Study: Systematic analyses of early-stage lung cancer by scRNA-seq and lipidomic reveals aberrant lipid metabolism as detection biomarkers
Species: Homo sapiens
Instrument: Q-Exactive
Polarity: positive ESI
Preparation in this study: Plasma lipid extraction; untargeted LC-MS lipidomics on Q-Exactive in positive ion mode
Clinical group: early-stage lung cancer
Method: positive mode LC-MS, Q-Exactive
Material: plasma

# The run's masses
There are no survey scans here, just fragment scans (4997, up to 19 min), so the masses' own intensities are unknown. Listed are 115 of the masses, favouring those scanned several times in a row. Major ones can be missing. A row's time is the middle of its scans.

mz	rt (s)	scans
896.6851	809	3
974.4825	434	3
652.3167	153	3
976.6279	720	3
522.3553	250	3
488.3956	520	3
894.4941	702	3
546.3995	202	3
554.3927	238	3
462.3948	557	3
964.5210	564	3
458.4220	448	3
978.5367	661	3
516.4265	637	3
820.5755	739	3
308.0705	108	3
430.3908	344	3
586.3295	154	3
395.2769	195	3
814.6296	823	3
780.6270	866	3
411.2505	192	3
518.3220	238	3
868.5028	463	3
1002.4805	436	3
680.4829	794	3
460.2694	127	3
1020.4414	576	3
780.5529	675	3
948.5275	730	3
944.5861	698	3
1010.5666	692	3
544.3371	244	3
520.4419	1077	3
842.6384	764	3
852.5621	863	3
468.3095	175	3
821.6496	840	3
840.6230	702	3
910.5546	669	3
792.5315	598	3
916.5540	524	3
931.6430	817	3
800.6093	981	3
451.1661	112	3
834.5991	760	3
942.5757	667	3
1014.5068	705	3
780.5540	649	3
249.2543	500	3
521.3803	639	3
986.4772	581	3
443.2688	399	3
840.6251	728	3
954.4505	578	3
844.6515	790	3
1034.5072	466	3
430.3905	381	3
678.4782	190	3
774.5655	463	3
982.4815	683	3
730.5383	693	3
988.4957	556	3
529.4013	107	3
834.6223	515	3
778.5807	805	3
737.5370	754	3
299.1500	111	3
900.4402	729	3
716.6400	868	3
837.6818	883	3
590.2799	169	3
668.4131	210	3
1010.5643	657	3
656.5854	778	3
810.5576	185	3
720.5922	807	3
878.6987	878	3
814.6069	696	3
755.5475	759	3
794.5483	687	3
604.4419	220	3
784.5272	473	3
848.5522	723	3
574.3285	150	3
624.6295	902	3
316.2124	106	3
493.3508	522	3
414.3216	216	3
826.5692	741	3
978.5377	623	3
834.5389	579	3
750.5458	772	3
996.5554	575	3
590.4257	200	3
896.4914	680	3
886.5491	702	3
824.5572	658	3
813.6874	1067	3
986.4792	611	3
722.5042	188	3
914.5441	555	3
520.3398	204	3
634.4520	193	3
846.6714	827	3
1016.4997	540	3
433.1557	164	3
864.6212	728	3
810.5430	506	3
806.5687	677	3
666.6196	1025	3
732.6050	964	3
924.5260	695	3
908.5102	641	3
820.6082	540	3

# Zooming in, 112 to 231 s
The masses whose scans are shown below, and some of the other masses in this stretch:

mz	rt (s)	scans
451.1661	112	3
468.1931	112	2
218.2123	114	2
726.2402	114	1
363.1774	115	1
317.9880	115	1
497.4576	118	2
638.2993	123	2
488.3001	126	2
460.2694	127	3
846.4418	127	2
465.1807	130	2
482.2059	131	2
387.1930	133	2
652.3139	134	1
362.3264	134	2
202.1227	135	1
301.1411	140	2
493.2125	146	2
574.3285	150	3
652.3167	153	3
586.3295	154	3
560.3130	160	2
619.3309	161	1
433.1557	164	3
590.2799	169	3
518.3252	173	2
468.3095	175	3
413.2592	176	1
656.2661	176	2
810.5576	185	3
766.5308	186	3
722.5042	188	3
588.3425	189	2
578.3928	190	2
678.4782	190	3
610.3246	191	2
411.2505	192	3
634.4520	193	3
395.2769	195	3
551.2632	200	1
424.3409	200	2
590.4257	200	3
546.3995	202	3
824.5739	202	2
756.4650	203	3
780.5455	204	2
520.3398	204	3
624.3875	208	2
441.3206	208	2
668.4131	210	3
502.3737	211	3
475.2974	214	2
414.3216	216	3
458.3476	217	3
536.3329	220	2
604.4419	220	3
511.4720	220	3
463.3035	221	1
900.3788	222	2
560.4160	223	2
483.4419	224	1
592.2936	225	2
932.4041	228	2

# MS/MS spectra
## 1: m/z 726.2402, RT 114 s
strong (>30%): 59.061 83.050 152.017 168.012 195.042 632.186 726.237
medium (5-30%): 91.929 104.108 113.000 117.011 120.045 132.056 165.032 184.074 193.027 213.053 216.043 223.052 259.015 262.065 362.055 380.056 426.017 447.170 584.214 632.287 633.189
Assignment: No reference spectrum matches. No confident formula. Fragments with one fitting formula: 104.108 C5H14NO+, 59.061 C2H7N2+.

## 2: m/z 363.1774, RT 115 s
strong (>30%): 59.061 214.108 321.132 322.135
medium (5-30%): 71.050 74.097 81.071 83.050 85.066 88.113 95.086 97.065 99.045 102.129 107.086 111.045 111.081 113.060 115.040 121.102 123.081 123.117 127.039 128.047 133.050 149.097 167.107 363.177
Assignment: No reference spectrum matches. No confident formula. Precursor loses C3H6 to 321.132. Fragments with one fitting formula: 123.117 C9H15+, 121.102 C9H13+, 115.040 C5H7O3+, 107.086 C8H11+, 102.129 C6H16N+, 95.086 C7H11+, 88.113 C5H14N+, 83.050 C5H7O+, 81.071 C6H9+, 74.097 C4H12N+, 71.050 C4H7O+, 59.061 C2H7N2+.

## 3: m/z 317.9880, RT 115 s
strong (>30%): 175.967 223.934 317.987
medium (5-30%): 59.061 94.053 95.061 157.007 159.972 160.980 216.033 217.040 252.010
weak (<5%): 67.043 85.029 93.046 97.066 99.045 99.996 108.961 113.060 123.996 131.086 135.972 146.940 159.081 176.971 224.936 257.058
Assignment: Best ion formula, uncertain: C11H10Cl2N3O2S+.
Annotated peaks: 59.061: C2H7N2+; 85.029: C4H5O2+; 93.046: C5H5N2+; 94.053: C5H6N2+•; 95.061: C5H7N2+; 99.045: C5H7O2+; 99.996: C4H3ClN+; 108.961: C3H3Cl2+; 113.060: C6H9O2+; 135.972: C4H4Cl2N+; 146.940: C5HCl2O+; 159.972: C6H4Cl2N+; 175.967: C6H4Cl2NO+; 216.033: C11H7ClN3+; 217.040: C11H8ClN3+•; 223.934: C6H4Cl2NO2S+ loss of C5H6N2; 252.010: C11H8Cl2N3+ loss of H2O2S; 317.987: precursor
Chance of each structure for C11H9Cl2N3O2S [M+H]+: 7% 4-amino-2,6-dichloro-N-pyridin-2-ylbenzenesulfonamide, Nc1cc(Cl)c(S(=O)(=O)Nc2ccccn2)c(Cl)c1; 5% 2-amino-4,6-dichloro-N-pyridin-2-ylbenzenesulfonamide, Nc1cc(Cl)cc(Cl)c1S(=O)(=O)Nc1ccccn1; 88% not listed

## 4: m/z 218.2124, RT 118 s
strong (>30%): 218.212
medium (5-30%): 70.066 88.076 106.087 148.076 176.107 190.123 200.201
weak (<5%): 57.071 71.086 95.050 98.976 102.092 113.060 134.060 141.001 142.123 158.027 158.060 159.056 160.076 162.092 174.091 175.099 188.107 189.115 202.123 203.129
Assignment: Best ion formula, uncertain: C12H28NO2+.

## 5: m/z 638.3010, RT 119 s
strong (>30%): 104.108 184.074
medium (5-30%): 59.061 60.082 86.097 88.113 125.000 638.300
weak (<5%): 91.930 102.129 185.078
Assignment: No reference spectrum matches. No confident formula. Fragments with one fitting formula: 104.108 C5H14NO+, 88.113 C5H14N+, 86.097 C5H12N+, 60.082 C3H10N+, 59.061 C2H7N2+. Often a marker: 104.108 (choline); isomers are possible.

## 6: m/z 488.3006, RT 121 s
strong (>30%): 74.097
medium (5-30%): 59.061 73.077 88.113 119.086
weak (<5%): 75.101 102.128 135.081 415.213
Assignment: Tentatively glycocholic acid, CC(CCC(=O)NCC(=O)O)C1CCC2C3C(O)CC4CC(O)CCC4(C)C3CC(O)C12C (C26H43NO6, [M+Na]+). Another ion of the same compound would help confirm this.
Annotated peaks: 74.097: C4H12N+; 88.113: C5H14N+; 119.086: C9H11+

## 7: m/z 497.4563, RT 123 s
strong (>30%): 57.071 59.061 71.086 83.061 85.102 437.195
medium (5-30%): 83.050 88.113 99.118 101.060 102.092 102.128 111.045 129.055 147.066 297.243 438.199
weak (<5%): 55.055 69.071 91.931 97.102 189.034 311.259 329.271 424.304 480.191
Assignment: Best ion formula, uncertain: C31H61O4+. Much of the strong signal is not assigned to this ion.

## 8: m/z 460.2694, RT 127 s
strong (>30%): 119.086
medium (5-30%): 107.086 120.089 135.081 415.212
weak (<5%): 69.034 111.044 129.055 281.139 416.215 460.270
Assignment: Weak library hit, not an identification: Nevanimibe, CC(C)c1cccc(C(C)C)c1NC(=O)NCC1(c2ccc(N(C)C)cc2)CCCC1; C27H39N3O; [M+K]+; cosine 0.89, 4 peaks. No confident formula. Precursor loses C2H7N to 415.212. Fragments with one fitting formula: 119.086 C9H11+, 107.086 C8H11+.

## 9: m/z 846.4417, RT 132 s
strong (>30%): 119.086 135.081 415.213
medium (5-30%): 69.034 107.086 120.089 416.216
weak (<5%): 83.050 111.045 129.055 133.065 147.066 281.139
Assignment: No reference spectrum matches. No confident formula. Fragments with one fitting formula: 119.086 C9H11+, 107.086 C8H11+, 69.034 C4H5O+.

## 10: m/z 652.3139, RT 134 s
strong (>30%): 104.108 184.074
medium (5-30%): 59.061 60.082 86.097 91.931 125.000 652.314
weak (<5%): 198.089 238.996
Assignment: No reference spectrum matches. No confident formula. Fragments with one fitting formula: 104.108 C5H14NO+, 86.097 C5H12N+, 60.082 C3H10N+, 59.061 C2H7N2+. Often a marker: 104.108 (choline); isomers are possible.

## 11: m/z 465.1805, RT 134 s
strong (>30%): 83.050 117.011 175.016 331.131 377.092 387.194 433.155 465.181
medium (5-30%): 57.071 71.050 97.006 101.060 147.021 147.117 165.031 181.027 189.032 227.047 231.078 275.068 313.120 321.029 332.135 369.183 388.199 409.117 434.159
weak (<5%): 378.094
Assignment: Best ion formula, uncertain: C20H35O8P2+. Another ion of the same compound would help confirm this.
Annotated peaks: 57.071: C4H9+; 71.050: C4H7O+; 83.050: C5H7O+; 97.006: CH6O3P+; 101.060: C5H9O2+; 147.021: C5H8O3P+; 147.117: C11H15+; 165.031: C5H10O4P+; 175.016: C6H8O4P+; 181.027: C5H10O5P+; 189.032: C7H10O4P+; 227.047: C10H12O4P+; 231.078: C10H16O4P+; 313.120: C15H22O5P+; 321.029: C11H15O7P2+; 369.183: C19H30O5P+ loss of CH5O3P; 377.092: C15H23O7P2+ loss of C5H12O; 409.117: C16H27O8P2+ loss of C4H8; 433.155: C19H31O7P2+ loss of CH4O; 465.181: precursor

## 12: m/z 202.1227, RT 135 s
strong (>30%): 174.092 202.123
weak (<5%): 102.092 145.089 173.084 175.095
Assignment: Tentatively 6-ethoxy-2,4-dimethylquinoline, CCOc1ccc2nc(C)cc(C)c2c1 (C13H15NO, [M+H]+). Class: Quinolines and derivatives.
Annotated peaks: 174.092: C11H12NO+ loss of C2H4; 202.123: precursor
Chance of each structure for C13H15NO [M+H]+: 67% 6-ethoxy-2,4-dimethylquinoline, CCOc1ccc2nc(C)cc(C)c2c1; 33% not listed

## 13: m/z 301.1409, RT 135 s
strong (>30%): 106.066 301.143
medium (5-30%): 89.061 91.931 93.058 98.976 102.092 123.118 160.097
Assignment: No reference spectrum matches. No confident formula. Fragments with one fitting formula: 123.118 C9H15+, 106.066 C7H8N+, 89.061 C4H9O2+. Often a marker: 89.061 (polyethylene glycol unit); isomers are possible.

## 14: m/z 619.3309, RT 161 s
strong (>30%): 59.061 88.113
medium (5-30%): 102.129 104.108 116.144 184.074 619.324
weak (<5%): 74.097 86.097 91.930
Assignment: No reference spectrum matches. No confident formula. Fragments with one fitting formula: 116.144 C7H18N+, 104.108 C5H14NO+, 102.129 C6H16N+, 88.113 C5H14N+, 59.061 C2H7N2+.

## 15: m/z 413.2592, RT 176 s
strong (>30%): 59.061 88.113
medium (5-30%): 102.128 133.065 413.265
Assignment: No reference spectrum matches. Ranked ion formulas (unconfirmed): C28H33N2O+, score 0.67. Top candidate: [M+H]+ of C28H32N2O. If C28H33N2O+: assigned ions: 133.065 C9H9O+, 102.128 C6H16N+, 88.113 C5H14N+, 59.061 C2H7N2+.

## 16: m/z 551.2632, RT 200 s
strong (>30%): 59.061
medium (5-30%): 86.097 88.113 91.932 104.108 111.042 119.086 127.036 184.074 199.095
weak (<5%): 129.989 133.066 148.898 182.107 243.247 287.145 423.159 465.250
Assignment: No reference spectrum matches. No confident formula. Fragments with one fitting formula: 119.086 C9H11+, 104.108 C5H14NO+, 88.113 C5H14N+, 86.097 C5H12N+, 59.061 C2H7N2+.

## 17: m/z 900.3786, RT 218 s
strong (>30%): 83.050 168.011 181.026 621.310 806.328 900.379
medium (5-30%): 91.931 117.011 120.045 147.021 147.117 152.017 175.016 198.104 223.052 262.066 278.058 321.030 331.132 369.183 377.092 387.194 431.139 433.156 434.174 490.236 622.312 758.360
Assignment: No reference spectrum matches. No confident formula. Fragments with one fitting formula: 83.050 C5H7O+.

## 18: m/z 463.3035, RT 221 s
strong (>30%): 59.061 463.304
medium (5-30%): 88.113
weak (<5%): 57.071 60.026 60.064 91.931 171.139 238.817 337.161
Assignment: Composition C25H44NaO6+; not identified further. Another ion of the same compound would help confirm this.

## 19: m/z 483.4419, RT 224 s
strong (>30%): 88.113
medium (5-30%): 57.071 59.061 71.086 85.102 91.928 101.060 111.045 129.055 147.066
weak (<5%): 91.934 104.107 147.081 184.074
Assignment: Composition C30H59O4+; not identified further. This scan alone may not settle the call. Much of the strong signal is not assigned to this ion.

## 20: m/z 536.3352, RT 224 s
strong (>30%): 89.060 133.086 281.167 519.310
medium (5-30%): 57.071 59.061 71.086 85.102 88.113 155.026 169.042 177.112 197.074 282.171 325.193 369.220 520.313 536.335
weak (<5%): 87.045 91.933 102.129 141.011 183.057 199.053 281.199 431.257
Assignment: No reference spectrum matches. No confident formula. Precursor loses NH3 to 519.310. Fragments with one fitting formula: 89.060 C4H9O2+, 88.113 C5H14N+, 85.102 C6H13+, 71.086 C5H11+, 59.061 C2H7N2+, 57.071 C4H9+. Often a marker: 89.060 (polyethylene glycol unit); isomers are possible.

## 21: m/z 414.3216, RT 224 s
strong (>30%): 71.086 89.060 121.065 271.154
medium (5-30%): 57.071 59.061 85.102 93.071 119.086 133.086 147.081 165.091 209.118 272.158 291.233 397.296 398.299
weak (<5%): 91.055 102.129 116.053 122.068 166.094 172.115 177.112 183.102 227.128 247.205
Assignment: Ion C23H44NO5+, likely [M+NH4]+ of C23H40O5; structure open.
Annotated peaks: 57.071: C4H9+; 71.086: C5H11+; 85.102: C6H13+; 93.071: C7H9+; 119.086: C9H11+; 121.065: C8H9O+; 147.081: C10H11O+; 165.091: C10H13O2+; 209.118: C12H17O3+; 271.154: C14H23O5+; 397.296: C23H41O5+ loss of NH3

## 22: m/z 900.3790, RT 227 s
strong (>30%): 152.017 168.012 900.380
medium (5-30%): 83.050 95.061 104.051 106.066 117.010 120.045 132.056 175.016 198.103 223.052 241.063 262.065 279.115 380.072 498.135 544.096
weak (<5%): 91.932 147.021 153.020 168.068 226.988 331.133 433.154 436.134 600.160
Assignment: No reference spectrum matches. No confident formula. Fragments with one fitting formula: 132.056 C7H6N3+, 106.066 C7H8N+, 104.051 C7H6N+, 95.061 C5H7N2+.

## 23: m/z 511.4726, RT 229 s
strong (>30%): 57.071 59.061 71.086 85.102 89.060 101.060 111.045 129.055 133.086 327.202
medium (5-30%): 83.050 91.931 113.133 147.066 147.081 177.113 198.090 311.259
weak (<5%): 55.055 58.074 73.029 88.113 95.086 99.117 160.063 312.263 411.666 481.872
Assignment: Best ion formula, uncertain: C32H63O4+. Class: Fatty Acyls.
Annotated peaks: 55.055: C4H7+; 57.071: C4H9+; 71.086: C5H11+; 83.050: C5H7O+; 85.102: C6H13+; 99.117: C7H15+; 101.060: C5H9O2+; 111.045: C6H7O2+; 113.133: C8H17+; 129.055: C6H9O3+; 147.066: C6H11O4+; 147.081: C10H11O+; 311.259: C19H35O3+

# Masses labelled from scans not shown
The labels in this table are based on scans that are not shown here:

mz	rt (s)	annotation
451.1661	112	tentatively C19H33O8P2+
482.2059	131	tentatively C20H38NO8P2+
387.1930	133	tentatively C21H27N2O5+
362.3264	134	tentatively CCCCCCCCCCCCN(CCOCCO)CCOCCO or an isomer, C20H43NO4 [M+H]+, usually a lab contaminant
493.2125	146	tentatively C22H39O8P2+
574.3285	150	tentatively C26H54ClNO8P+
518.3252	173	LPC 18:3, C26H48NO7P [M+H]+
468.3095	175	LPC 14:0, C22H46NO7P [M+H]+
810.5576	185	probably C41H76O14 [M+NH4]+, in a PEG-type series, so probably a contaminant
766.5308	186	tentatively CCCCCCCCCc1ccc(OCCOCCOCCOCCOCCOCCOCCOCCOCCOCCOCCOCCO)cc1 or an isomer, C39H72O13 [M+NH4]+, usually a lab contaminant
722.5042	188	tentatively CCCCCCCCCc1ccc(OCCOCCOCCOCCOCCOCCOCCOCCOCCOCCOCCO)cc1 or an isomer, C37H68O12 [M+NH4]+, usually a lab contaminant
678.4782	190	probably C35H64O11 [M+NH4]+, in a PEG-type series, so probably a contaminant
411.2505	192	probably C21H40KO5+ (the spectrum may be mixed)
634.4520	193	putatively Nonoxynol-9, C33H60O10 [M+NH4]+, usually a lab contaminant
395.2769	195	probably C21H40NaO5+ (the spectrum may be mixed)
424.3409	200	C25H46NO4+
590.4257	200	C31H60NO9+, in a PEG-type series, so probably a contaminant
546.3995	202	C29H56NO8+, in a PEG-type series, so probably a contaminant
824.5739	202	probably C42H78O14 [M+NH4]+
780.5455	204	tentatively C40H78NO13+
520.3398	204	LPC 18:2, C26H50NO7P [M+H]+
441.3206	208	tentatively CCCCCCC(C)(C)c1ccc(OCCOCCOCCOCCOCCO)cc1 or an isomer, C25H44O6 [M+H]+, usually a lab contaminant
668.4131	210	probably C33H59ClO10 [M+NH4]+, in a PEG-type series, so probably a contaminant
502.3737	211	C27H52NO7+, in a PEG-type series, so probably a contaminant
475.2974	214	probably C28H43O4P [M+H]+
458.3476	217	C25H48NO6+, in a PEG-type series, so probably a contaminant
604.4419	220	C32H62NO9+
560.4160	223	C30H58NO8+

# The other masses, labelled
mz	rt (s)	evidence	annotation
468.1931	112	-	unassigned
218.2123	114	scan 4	tentatively C12H28NO2+
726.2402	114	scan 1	unassigned
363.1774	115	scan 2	unassigned
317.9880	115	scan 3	tentatively C11H10Cl2N3O2S+
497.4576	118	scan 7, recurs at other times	tentatively C31H61O4+ (the spectrum may be mixed) (perhaps background, or a peak's tail)
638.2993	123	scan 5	unassigned
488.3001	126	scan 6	tentatively glycocholic acid, C26H43NO6 [M+Na]+
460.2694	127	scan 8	unassigned
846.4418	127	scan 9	unassigned
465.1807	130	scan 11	tentatively C20H35O8P2+
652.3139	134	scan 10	unassigned
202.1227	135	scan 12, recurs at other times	tentatively 6-ethoxy-2,4-dimethylquinoline, C13H15NO [M+H]+ (perhaps background, or a peak's tail)
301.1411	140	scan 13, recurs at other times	unassigned (perhaps background, or a peak's tail)
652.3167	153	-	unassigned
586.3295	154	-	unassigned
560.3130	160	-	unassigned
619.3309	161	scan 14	unassigned
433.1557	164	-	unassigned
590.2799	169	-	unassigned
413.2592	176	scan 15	unassigned
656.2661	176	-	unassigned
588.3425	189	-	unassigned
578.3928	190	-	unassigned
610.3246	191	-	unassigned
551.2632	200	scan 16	unassigned
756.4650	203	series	probably an ethoxylated polymer, one of a series with steps of C2H4O
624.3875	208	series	probably an ethoxylated polymer, one of a series with steps of C2H4O
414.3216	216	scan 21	probably C23H40O5 [M+NH4]+, in a PEG-type series, so probably a contaminant
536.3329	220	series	probably an ethoxylated polymer, one of a series with steps of C2H4O
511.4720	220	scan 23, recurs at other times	tentatively C32H63O4+ (perhaps background, or a peak's tail)
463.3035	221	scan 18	probably C25H44NaO6+
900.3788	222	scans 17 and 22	unassigned
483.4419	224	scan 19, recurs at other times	probably C30H59O4+ (the spectrum may be mixed) (perhaps background, or a peak's tail)
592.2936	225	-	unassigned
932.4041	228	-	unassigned